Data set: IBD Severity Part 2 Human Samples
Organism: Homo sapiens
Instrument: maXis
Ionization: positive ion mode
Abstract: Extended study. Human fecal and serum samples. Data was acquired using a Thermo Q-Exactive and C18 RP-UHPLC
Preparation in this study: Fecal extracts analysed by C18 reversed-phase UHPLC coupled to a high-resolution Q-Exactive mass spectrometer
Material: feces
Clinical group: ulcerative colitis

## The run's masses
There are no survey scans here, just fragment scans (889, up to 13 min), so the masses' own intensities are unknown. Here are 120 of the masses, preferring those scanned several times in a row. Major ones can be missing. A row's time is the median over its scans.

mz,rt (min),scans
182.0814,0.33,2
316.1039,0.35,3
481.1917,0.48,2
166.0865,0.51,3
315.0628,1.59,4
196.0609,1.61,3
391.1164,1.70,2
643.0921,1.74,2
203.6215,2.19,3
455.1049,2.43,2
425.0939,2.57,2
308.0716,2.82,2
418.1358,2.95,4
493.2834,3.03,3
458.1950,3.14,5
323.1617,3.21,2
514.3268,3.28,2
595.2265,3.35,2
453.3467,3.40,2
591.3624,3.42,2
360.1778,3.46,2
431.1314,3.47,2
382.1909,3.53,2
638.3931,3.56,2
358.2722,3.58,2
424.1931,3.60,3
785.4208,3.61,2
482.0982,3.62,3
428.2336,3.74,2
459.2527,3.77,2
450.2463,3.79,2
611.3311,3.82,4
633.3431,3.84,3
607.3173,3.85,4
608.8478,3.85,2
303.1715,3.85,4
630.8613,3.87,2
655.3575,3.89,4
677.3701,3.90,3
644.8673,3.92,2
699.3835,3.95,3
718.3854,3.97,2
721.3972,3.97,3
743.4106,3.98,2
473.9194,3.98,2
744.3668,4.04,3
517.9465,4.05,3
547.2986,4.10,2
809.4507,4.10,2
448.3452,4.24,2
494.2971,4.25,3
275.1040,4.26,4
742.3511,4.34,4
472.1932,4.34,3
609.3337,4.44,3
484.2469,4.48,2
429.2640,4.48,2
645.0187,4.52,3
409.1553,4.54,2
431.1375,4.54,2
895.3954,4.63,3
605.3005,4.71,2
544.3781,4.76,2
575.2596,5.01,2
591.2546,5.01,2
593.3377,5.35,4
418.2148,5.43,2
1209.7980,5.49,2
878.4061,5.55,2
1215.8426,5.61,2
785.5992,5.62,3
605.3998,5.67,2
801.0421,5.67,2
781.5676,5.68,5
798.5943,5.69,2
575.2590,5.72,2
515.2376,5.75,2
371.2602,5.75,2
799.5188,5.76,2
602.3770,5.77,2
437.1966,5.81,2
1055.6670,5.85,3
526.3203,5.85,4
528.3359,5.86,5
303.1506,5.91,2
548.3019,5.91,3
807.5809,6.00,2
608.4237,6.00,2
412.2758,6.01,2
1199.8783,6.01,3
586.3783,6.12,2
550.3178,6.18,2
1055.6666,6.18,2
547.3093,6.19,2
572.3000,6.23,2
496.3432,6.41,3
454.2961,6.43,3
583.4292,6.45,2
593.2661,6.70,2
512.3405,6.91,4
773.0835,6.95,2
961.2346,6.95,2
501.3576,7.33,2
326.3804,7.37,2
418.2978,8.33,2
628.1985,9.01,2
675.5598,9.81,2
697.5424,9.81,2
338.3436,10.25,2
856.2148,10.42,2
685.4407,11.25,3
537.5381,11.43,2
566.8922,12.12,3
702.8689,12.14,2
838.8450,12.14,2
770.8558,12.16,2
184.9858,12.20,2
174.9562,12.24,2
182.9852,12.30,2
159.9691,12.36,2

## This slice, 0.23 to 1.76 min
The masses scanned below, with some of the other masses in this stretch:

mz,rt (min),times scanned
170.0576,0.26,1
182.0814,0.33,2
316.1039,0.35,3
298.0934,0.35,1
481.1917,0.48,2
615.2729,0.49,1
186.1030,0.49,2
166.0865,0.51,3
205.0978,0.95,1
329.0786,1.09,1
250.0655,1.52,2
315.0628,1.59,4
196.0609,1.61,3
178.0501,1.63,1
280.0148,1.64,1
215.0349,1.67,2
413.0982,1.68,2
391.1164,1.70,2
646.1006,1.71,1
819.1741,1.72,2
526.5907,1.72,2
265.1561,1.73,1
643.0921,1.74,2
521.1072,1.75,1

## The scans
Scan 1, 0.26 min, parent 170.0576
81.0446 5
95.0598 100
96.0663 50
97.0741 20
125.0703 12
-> By mass alone: 81.0446 C4H5N2+.

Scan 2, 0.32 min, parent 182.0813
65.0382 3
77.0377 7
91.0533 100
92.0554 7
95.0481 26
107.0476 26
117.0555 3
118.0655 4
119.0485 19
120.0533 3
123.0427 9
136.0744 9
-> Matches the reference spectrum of Tyrosine. Formula C9H11NO3, ion [M+H]+, structure NC(Cc1ccc(O)cc1)C(=O)O. Compound class: Organic acids and derivatives > Carboxylic acids and derivatives.
Annotated peaks: m/z 65.0382 C5H5+; m/z 77.0377 C6H5+ phenyl; m/z 91.0533 C7H7+ benzyl/tropylium; m/z 95.0481 C6H7O+ (*c1ccc(O)cc1); m/z 107.0476 C7H7O+ hydroxybenzyl; m/z 119.0485 C8H7O+ (loss of CH5NO2); m/z 123.0427 C7H7O2+ (loss of C2H5NO); m/z 136.0744 C8H10NO+ tyrosine immonium

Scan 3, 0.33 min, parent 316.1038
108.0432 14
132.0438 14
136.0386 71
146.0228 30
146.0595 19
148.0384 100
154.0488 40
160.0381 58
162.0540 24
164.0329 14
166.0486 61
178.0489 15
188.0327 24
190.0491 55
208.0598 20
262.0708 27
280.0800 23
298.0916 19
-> C13H18NO8+; most likely C13H17NO8 as [M+H]+. No structure assigned.
Annotated peaks: m/z 108.0432 C6H6NO+; m/z 132.0438 C8H6NO+; m/z 136.0386 C7H6NO2+; m/z 146.0595 C9H8NO+; m/z 148.0384 C8H6NO2+; m/z 154.0488 C7H8NO3+; m/z 160.0381 C9H6NO2+; m/z 162.0540 C9H8NO2+; m/z 164.0329 C8H6NO3+; m/z 166.0486 C8H8NO3+; m/z 178.0489 C9H8NO3+; m/z 188.0327 C10H6NO3+; m/z 190.0491 C10H8NO3+; m/z 208.0598 C10H10NO4+; m/z 262.0708 C13H12NO5+ (loss of 3 H2O); m/z 280.0800 C13H14NO6+ (loss of 2 H2O); m/z 298.0916 C13H16NO7+ (loss of H2O)
Possible structures for C13H17NO8 [M+H]+ (probability): O=C(O)c1cccc(O)c1NCC(=O)C(O)C(O)C(O)CO (in silico) 0.11; O=C(O)c1cccc(O)c1NCC1(O)OC(CO)C(O)C1O (in silico) 0.04; other 0.85

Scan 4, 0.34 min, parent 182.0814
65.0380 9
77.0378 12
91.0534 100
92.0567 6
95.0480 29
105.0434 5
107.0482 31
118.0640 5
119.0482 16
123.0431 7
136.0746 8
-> Neutral formula C9H11NO3 ([M+H]+); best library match Tyrosine, SMILES NC(Cc1ccc(O)cc1)C(=O)O. Belongs to Organic acids and derivatives / Carboxylic acids and derivatives.
Annotated peaks: m/z 65.0380 C5H5+; m/z 77.0378 C6H5+ phenyl; m/z 91.0534 C7H7+ benzyl/tropylium; m/z 95.0480 C6H7O+ (*c1ccc(O)cc1); m/z 107.0482 C7H7O+ hydroxybenzyl; m/z 118.0640 C8H8N+ (loss of CH2O2 + H2O); m/z 119.0482 C8H7O+ (loss of CH5NO2); m/z 123.0431 C7H7O2+ (loss of C2H5NO); m/z 136.0746 C8H10NO+ tyrosine immonium

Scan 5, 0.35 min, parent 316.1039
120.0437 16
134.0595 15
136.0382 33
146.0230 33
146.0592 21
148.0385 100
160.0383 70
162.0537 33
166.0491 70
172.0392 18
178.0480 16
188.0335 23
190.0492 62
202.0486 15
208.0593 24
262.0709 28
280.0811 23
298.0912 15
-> C13H18NO8+; most likely C13H17NO8 as [M+H]+. No structure assigned.
Annotated peaks: m/z 120.0437 C7H6NO+; m/z 134.0595 C8H8NO+; m/z 136.0382 C7H6NO2+; m/z 146.0592 C9H8NO+; m/z 148.0385 C8H6NO2+; m/z 160.0383 C9H6NO2+; m/z 162.0537 C9H8NO2+; m/z 166.0491 C8H8NO3+; m/z 172.0392 C10H6NO2+; m/z 178.0480 C9H8NO3+; m/z 188.0335 C10H6NO3+; m/z 190.0492 C10H8NO3+; m/z 202.0486 C11H8NO3+; m/z 208.0593 C10H10NO4+; m/z 262.0709 C13H12NO5+ (loss of 3 H2O); m/z 280.0811 C13H14NO6+ (loss of 2 H2O); m/z 298.0912 C13H16NO7+ (loss of H2O)
Possible structures for C13H17NO8 [M+H]+ (probability): O=C(O)c1cccc(O)c1NCC(=O)C(O)C(O)C(O)CO (in silico) 0.11; O=C(O)c1cccc(O)c1NCC1(O)OC(CO)C(O)C1O (in silico) 0.04; other 0.85

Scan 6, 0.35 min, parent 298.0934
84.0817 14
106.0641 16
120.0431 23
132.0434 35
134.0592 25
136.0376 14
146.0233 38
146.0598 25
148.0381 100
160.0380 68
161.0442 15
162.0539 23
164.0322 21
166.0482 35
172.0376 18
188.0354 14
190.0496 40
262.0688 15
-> Appears at about the same time as scan 3, and the two masses fit one molecule, C13H17NO8, as [M+H]+ there and [M+H-H2O]+ here. That would make the ion C13H16NO7+.
Annotated peaks: m/z 106.0641 C7H8N+; m/z 120.0431 C7H6NO+; m/z 132.0434 C8H6NO+; m/z 134.0592 C8H8NO+; m/z 136.0376 C7H6NO2+; m/z 146.0598 C9H8NO+; m/z 148.0381 C8H6NO2+; m/z 160.0380 C9H6NO2+; m/z 162.0539 C9H8NO2+; m/z 164.0322 C8H6NO3+; m/z 166.0482 C8H8NO3+; m/z 172.0376 C10H6NO2+; m/z 190.0496 C10H8NO3+; m/z 262.0688 C13H12NO5+ (loss of 2 H2O)

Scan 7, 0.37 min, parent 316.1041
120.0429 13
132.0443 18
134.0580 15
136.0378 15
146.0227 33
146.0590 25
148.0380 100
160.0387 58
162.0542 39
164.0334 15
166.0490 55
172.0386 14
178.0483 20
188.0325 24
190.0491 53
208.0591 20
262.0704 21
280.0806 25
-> C13H18NO8+; most likely C13H17NO8 as [M+H]+. No structure assigned.
Annotated peaks: m/z 120.0429 C7H6NO+; m/z 132.0443 C8H6NO+; m/z 136.0378 C7H6NO2+; m/z 146.0590 C9H8NO+; m/z 148.0380 C8H6NO2+; m/z 160.0387 C9H6NO2+; m/z 162.0542 C9H8NO2+; m/z 164.0334 C8H6NO3+; m/z 166.0490 C8H8NO3+; m/z 172.0386 C10H6NO2+; m/z 178.0483 C9H8NO3+; m/z 188.0325 C10H6NO3+; m/z 190.0491 C10H8NO3+; m/z 208.0591 C10H10NO4+; m/z 262.0704 C13H12NO5+ (loss of 3 H2O); m/z 280.0806 C13H14NO6+ (loss of 2 H2O)
Possible structures for C13H17NO8 [M+H]+ (probability): O=C(O)c1cccc(O)c1NCC(=O)C(O)C(O)C(O)CO (in silico) 0.11; O=C(O)c1cccc(O)c1NCC1(O)OC(CO)C(O)C1O (in silico) 0.04; other 0.85

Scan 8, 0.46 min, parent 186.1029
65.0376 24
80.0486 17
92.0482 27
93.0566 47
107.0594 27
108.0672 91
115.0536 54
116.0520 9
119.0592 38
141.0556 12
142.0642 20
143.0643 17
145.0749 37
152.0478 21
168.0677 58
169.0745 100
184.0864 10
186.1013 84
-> The ion is C11H12N3+.
Annotated peaks: m/z 65.0376 C5H5+; m/z 80.0486 C5H6N+; m/z 92.0482 C6H6N+ (loss of C5H6N2); m/z 93.0566 C6H7N+•; m/z 107.0594 C6H7N2+ (loss of C5H5N); m/z 108.0672 C6H8N2+•; m/z 115.0536 C9H7+ (loss of C2H5N3); m/z 119.0592 C7H7N2+ (loss of C4H5N); m/z 141.0556 C10H7N+•; m/z 142.0642 C10H8N+ (loss of CH4N2); m/z 145.0749 C9H9N2+ (loss of C2H3N); m/z 168.0677 C11H8N2+•; m/z 169.0745 C11H9N2+ (loss of NH3); m/z 186.1013 C11H12N3+ (precursor)

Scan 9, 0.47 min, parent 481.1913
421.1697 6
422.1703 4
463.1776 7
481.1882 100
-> C18H34NaO13+; most likely C18H34O13 as [M+Na]+. No structure assigned. This scan alone may not settle the call.
Annotated peaks: m/z 421.1697 C18H29O11+; m/z 463.1776 C18H32NaO12+ (loss of H2O); m/z 481.1882 C18H34NaO13+ (precursor)

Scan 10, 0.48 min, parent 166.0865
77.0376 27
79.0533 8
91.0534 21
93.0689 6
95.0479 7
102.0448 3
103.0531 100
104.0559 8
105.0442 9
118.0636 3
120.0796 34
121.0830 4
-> Level 2: Phenylalanine | C9H11NO2 | [M+H]+ | NC(Cc1ccccc1)C(=O)O. Belongs to Organic acids and derivatives > Carboxylic acids and derivatives.
Annotated peaks: m/z 77.0376 C6H5+ phenyl; m/z 79.0533 C6H7+ (*c1ccccc1); m/z 91.0534 C7H7+ benzyl/tropylium; m/z 93.0689 C7H9+ (*Cc1ccccc1); m/z 103.0531 C8H7+ (loss of CH5NO2); m/z 118.0636 C8H8N+ (loss of CH4O2); m/z 120.0796 C8H10N+ phenylalanine immonium

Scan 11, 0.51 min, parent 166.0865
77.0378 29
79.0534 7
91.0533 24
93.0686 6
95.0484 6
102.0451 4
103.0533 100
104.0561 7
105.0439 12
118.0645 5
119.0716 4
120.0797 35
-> C9H11NO2, seen as [M+H]+. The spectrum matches Phenylalanine, NC(Cc1ccccc1)C(=O)O (MSI level 2). Class: Organic acids and derivatives > Carboxylic acids and derivatives.
Annotated peaks: m/z 77.0378 C6H5+ phenyl; m/z 79.0534 C6H7+ (*c1ccccc1); m/z 91.0533 C7H7+ benzyl/tropylium; m/z 93.0686 C7H9+ (*Cc1ccccc1); m/z 103.0533 C8H7+ (loss of CH5NO2); m/z 118.0645 C8H8N+ (loss of CH4O2); m/z 120.0797 C8H10N+ phenylalanine immonium

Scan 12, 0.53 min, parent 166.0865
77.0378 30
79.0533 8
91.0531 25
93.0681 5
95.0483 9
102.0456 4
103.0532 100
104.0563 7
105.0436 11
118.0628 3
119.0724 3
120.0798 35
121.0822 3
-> [M+H]+, C9H11NO2, NC(Cc1ccccc1)C(=O)O, Phenylalanine [level 2]. (Organic acids and derivatives > Carboxylic acids and derivatives).
Annotated peaks: m/z 77.0378 C6H5+ phenyl; m/z 79.0533 C6H7+ (*c1ccccc1); m/z 91.0531 C7H7+ benzyl/tropylium; m/z 103.0532 C8H7+ (loss of CH5NO2); m/z 120.0798 C8H10N+ phenylalanine immonium

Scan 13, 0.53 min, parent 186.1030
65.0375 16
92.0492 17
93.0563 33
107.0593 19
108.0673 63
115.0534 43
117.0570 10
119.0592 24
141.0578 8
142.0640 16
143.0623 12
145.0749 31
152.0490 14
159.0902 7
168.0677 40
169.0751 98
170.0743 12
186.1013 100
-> The ion is C11H12N3+.
Annotated peaks: m/z 65.0375 C5H5+; m/z 92.0492 C6H6N+ (loss of C5H6N2); m/z 93.0563 C6H7N+•; m/z 107.0593 C6H7N2+ (loss of C5H5N); m/z 108.0673 C6H8N2+•; m/z 115.0534 C9H7+ (loss of C2H5N3); m/z 119.0592 C7H7N2+ (loss of C4H5N); m/z 142.0640 C10H8N+ (loss of CH4N2); m/z 145.0749 C9H9N2+ (loss of C2H3N); m/z 159.0902 C10H11N2+ (loss of HCN); m/z 168.0677 C11H8N2+•; m/z 169.0751 C11H9N2+ (loss of NH3); m/z 186.1013 C11H12N3+ (precursor)

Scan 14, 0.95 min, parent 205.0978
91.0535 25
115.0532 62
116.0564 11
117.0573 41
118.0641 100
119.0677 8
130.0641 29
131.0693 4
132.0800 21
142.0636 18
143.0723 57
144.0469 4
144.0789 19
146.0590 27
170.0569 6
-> Tryptophan, C11H12N2O2, [M+H]+, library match (level 2). SMILES NC(Cc1c[nH]c2ccccc12)C(=O)O. Class: Organoheterocyclic compounds / Indoles and derivatives.
Annotated peaks: m/z 91.0535 C7H7+; m/z 115.0532 C9H7+ (loss of C2H6N2O2); m/z 117.0573 C8H7N+•; m/z 118.0641 C8H8N+ (*c1c[nH]c2ccccc12); m/z 130.0641 C9H8N+ indolylmethyl (quinolinium); m/z 132.0800 C9H10N+ (*Cc1c[nH]c2ccccc12); m/z 142.0636 C10H8N+ (loss of CH5NO2); m/z 143.0723 C10H9N+•; m/z 144.0789 C10H10N+ (loss of CH3NO2); m/z 146.0590 C9H8NO+ (loss of C2H5NO)

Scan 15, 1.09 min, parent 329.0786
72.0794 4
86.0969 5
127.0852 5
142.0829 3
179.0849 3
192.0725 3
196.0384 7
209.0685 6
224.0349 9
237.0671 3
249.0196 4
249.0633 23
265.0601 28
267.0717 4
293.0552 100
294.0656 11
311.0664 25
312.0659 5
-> C16H13N2O6+; most likely C16H12N2O6 as [M+H]+. No structure assigned.
Annotated peaks: m/z 209.0685 C13H9N2O+; m/z 249.0633 C15H9N2O2+ (loss of CH4O4); m/z 265.0601 C15H9N2O3+ (loss of CH2O2 + H2O); m/z 293.0552 C16H9N2O4+ (loss of 2 H2O); m/z 311.0664 C16H11N2O5+ (loss of H2O)
Possible structures for C16H12N2O6 [M+H]+ (probability): Actinocin, Cc1c2oc3c(C)ccc(C(=O)O)c3nc-2c(C(=O)O)c(N)c1=O 0.11; other 0.89

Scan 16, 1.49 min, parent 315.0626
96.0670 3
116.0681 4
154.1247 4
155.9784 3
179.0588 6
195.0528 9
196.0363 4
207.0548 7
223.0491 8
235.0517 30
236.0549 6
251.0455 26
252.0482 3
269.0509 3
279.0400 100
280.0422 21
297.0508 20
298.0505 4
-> C15H11N2O6+; most likely C15H10N2O6 as [M+H]+. No structure assigned.
Annotated peaks: m/z 179.0588 C12H7N2+; m/z 195.0528 C12H7N2O+; m/z 207.0548 C13H7N2O+; m/z 223.0491 C13H7N2O2+ (loss of C2H4O4); m/z 297.0508 C15H9N2O5+ (loss of H2O)

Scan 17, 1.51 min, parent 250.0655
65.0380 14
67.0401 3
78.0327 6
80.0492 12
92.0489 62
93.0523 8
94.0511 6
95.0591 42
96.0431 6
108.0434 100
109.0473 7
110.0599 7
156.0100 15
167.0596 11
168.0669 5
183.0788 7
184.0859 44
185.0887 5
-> Neutral formula C11H11N3O2S ([M+H]+); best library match Sulfapyridine, SMILES Nc1ccc(S(=O)(=O)Nc2ccccn2)cc1. Compound class: Benzenoids > Benzene and substituted derivatives.
Annotated peaks: m/z 65.0380 C5H5+; m/z 80.0492 C5H6N+ (*c1ccccn1); m/z 92.0489 C6H6N+ (*c1ccc(N)cc1); m/z 95.0591 C5H7N2+ (*Nc1ccccn1); m/z 96.0431 C5H6NO+; m/z 108.0434 C6H6NO+; m/z 110.0599 C6H8NO+; m/z 156.0100 C6H6NO2S+ (*S(=O)(=O)c1ccc(N)cc1); m/z 167.0596 C11H7N2+; m/z 184.0859 C11H10N3+ (loss of H2O2S)

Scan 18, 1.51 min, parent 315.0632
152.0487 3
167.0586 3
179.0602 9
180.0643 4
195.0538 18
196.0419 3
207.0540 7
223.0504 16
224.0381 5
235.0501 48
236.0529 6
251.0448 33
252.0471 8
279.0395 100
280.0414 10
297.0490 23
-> C15H11N2O6+; most likely C15H10N2O6 as [M+H]+. No structure assigned.
Annotated peaks: m/z 179.0602 C12H7N2+; m/z 195.0538 C12H7N2O+; m/z 207.0540 C13H7N2O+; m/z 297.0490 C15H9N2O5+ (loss of H2O)

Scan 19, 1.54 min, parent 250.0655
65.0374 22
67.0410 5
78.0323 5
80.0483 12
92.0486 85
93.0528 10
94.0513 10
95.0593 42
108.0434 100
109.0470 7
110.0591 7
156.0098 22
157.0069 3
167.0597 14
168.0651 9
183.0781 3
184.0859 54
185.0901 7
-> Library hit: Sulfapyridine; C11H11N3O2S; [M+H]+; Nc1ccc(S(=O)(=O)Nc2ccccn2)cc1. Belongs to Benzenoids > Benzene and substituted derivatives.
Annotated peaks: m/z 65.0374 C5H5+; m/z 80.0483 C5H6N+ (*c1ccccn1); m/z 92.0486 C6H6N+ (*c1ccc(N)cc1); m/z 95.0593 C5H7N2+ (*Nc1ccccn1); m/z 108.0434 C6H6NO+; m/z 110.0591 C6H8NO+; m/z 156.0098 C6H6NO2S+ (*S(=O)(=O)c1ccc(N)cc1); m/z 167.0597 C11H7N2+; m/z 184.0859 C11H10N3+ (loss of H2O2S)

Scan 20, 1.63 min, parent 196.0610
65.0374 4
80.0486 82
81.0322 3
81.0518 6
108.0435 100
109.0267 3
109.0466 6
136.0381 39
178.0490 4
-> The ion is C9H10NO4+. Class: Benzene and substituted derivatives.
Annotated peaks: m/z 80.0486 C5H6N+; m/z 108.0435 C6H6NO+ (loss of C3H4O3); m/z 136.0381 C7H6NO2+ (loss of C2H4O2); m/z 178.0490 C9H8NO3+ (loss of H2O)

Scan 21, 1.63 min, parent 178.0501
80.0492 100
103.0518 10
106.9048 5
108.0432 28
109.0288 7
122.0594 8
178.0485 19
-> The ion is C9H8NO3+.
Annotated peaks: m/z 80.0492 C5H6N+ (loss of C4H2O3); m/z 108.0432 C6H6NO+ (loss of C3H2O2); m/z 109.0288 C6H5O2+ (loss of C3H3NO); m/z 122.0594 C7H8NO+ (loss of C2O2); m/z 178.0485 C9H8NO3+ (precursor)

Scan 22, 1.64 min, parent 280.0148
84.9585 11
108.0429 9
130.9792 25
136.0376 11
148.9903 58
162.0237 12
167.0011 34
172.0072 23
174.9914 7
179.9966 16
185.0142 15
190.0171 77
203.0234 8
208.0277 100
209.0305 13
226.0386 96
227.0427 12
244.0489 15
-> Likely metal adduct ion.

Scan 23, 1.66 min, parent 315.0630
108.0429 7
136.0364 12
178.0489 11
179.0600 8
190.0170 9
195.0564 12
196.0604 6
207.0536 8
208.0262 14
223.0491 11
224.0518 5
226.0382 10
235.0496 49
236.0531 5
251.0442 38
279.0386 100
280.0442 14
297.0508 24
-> C15H11N2O6+; most likely C15H10N2O6 as [M+H]+. No structure assigned.
Annotated peaks: m/z 108.0429 C6H6NO+; m/z 178.0489 C9H8NO3+; m/z 179.0600 C12H7N2+; m/z 207.0536 C13H7N2O+; m/z 223.0491 C13H7N2O2+ (loss of C2H4O4); m/z 297.0508 C15H9N2O5+ (loss of H2O)

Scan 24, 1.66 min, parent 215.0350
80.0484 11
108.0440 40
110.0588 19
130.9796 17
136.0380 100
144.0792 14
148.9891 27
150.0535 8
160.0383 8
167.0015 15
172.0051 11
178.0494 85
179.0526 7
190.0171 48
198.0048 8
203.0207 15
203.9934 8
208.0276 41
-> Reads as calcium adduct ion (CaC6H11N2O4+).

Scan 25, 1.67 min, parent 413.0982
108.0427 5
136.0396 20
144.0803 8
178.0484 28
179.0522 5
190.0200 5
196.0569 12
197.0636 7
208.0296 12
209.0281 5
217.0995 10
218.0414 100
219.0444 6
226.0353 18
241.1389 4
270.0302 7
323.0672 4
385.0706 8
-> The ion is C18H18N2NaO8+. Class: Benzene and substituted derivatives.
Annotated peaks: m/z 108.0427 C6H6NO+; m/z 144.0803 C10H10N+; m/z 178.0484 C9H8NO3+; m/z 196.0569 C7H11NNaO4+; m/z 197.0636 C6H13O7+; m/z 209.0281 C6H9O8+; m/z 217.0995 C17H13+; m/z 218.0414 C9H9NNaO4+

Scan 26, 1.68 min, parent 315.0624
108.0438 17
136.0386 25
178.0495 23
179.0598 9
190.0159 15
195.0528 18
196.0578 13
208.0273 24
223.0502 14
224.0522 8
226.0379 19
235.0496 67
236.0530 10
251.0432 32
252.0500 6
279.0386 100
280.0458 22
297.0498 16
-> C15H11N2O6+; most likely C15H10N2O6 as [M+H]+. No structure assigned.
Annotated peaks: m/z 108.0438 C6H6NO+; m/z 136.0386 C7H6NO2+; m/z 178.0495 C9H8NO3+; m/z 179.0598 C12H7N2+; m/z 195.0528 C12H7N2O+; m/z 223.0502 C13H7N2O2+ (loss of C2H4O4); m/z 280.0458 C15H8N2O4+•; m/z 297.0498 C15H9N2O5+ (loss of H2O)

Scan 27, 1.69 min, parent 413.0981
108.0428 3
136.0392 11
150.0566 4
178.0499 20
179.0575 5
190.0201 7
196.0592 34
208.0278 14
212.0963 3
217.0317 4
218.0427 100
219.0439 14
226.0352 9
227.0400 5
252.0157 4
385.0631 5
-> The ion is C18H18N2NaO8+. Class: Benzene and substituted derivatives.
Annotated peaks: m/z 136.0392 C7H6NO2+; m/z 178.0499 C9H8NO3+; m/z 179.0575 C10H8N2Na+; m/z 196.0592 C9H10NO4+; m/z 218.0427 C11H8NO4+; m/z 227.0400 C10H8N2NaO3+; m/z 385.0631 C16H14N2NaO8+ (loss of C2H4)

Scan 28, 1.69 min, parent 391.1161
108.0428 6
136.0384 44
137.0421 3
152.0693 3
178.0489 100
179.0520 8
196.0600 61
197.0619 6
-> The ion is C18H19N2O8+. Class: Benzene and substituted derivatives.
Annotated peaks: m/z 108.0428 C6H6NO+; m/z 136.0384 C7H6NO2+; m/z 178.0489 C9H8NO3+; m/z 196.0600 C9H10NO4+

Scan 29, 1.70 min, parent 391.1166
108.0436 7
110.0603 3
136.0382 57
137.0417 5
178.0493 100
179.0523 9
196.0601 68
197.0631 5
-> The ion is C18H19N2O8+. Class: Benzene and substituted derivatives.
Annotated peaks: m/z 108.0436 C6H6NO+; m/z 136.0382 C7H6NO2+; m/z 178.0493 C9H8NO3+; m/z 196.0601 C9H10NO4+

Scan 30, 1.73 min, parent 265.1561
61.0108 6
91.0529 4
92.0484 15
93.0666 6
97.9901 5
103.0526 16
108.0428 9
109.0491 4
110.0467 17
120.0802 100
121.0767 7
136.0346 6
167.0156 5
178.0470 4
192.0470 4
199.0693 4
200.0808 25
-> C14H21N2O3+; most likely C14H20N2O3 as [M+H]+. No structure assigned. Class: Carboxylic acids and derivatives.
Annotated peaks: m/z 91.0529 C7H7+; m/z 92.0484 C6H6N+; m/z 103.0526 C8H7+; m/z 108.0428 C6H6NO+; m/z 110.0467 C5H6N2O+•; m/z 120.0802 C8H10N+; m/z 200.0808 C13H12O2+•
Possible structures for C14H20N2O3 [M+H]+ (probability): Valylphenylalanine, CC(C)C(N)C(=O)NC(Cc1ccccc1)C(=O)O 0.06; Phenylalanylvaline, CC(C)C(NC(=O)C(N)Cc1ccccc1)C(=O)O 0.06; other 0.88

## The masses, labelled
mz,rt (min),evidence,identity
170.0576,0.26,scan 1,no label
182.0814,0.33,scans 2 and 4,"putatively Tyrosine, C9H11NO3 [M+H]+"
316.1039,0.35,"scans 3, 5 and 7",probably C13H17NO8 [M+H]+
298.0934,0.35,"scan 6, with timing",probably [M+H-H2O]+ of the molecule that gives 316.1039 (C13H17NO8)
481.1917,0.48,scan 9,probably C18H34O13 [M+Na]+
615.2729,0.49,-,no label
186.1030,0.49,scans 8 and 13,C11H12N3+
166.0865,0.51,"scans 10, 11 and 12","putatively Phenylalanine, C9H11NO2 [M+H]+"
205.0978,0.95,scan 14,"putatively Tryptophan, C11H12N2O2 [M+H]+"
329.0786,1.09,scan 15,probably C16H12N2O6 [M+H]+
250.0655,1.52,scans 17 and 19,"putatively Sulfapyridine, C11H11N3O2S [M+H]+, often an added standard"
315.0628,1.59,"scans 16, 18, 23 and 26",probably C15H10N2O6 [M+H]+
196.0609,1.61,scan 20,C9H10NO4+
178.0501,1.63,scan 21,C9H8NO3+
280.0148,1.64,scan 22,probably a metal adduct ion
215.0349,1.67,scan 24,probably a calcium adduct ion
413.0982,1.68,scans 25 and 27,C18H18N2NaO8+
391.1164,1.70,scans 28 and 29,C18H19N2O8+
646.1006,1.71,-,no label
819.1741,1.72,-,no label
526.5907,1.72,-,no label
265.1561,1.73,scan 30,probably C14H20N2O3 [M+H]+
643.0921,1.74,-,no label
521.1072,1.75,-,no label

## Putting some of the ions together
- At 0.35 min, 2 masses probably come from one molecule, C13H17NO8: 316.1039 [M+H]+ and 298.0934 [M+H-H2O]+.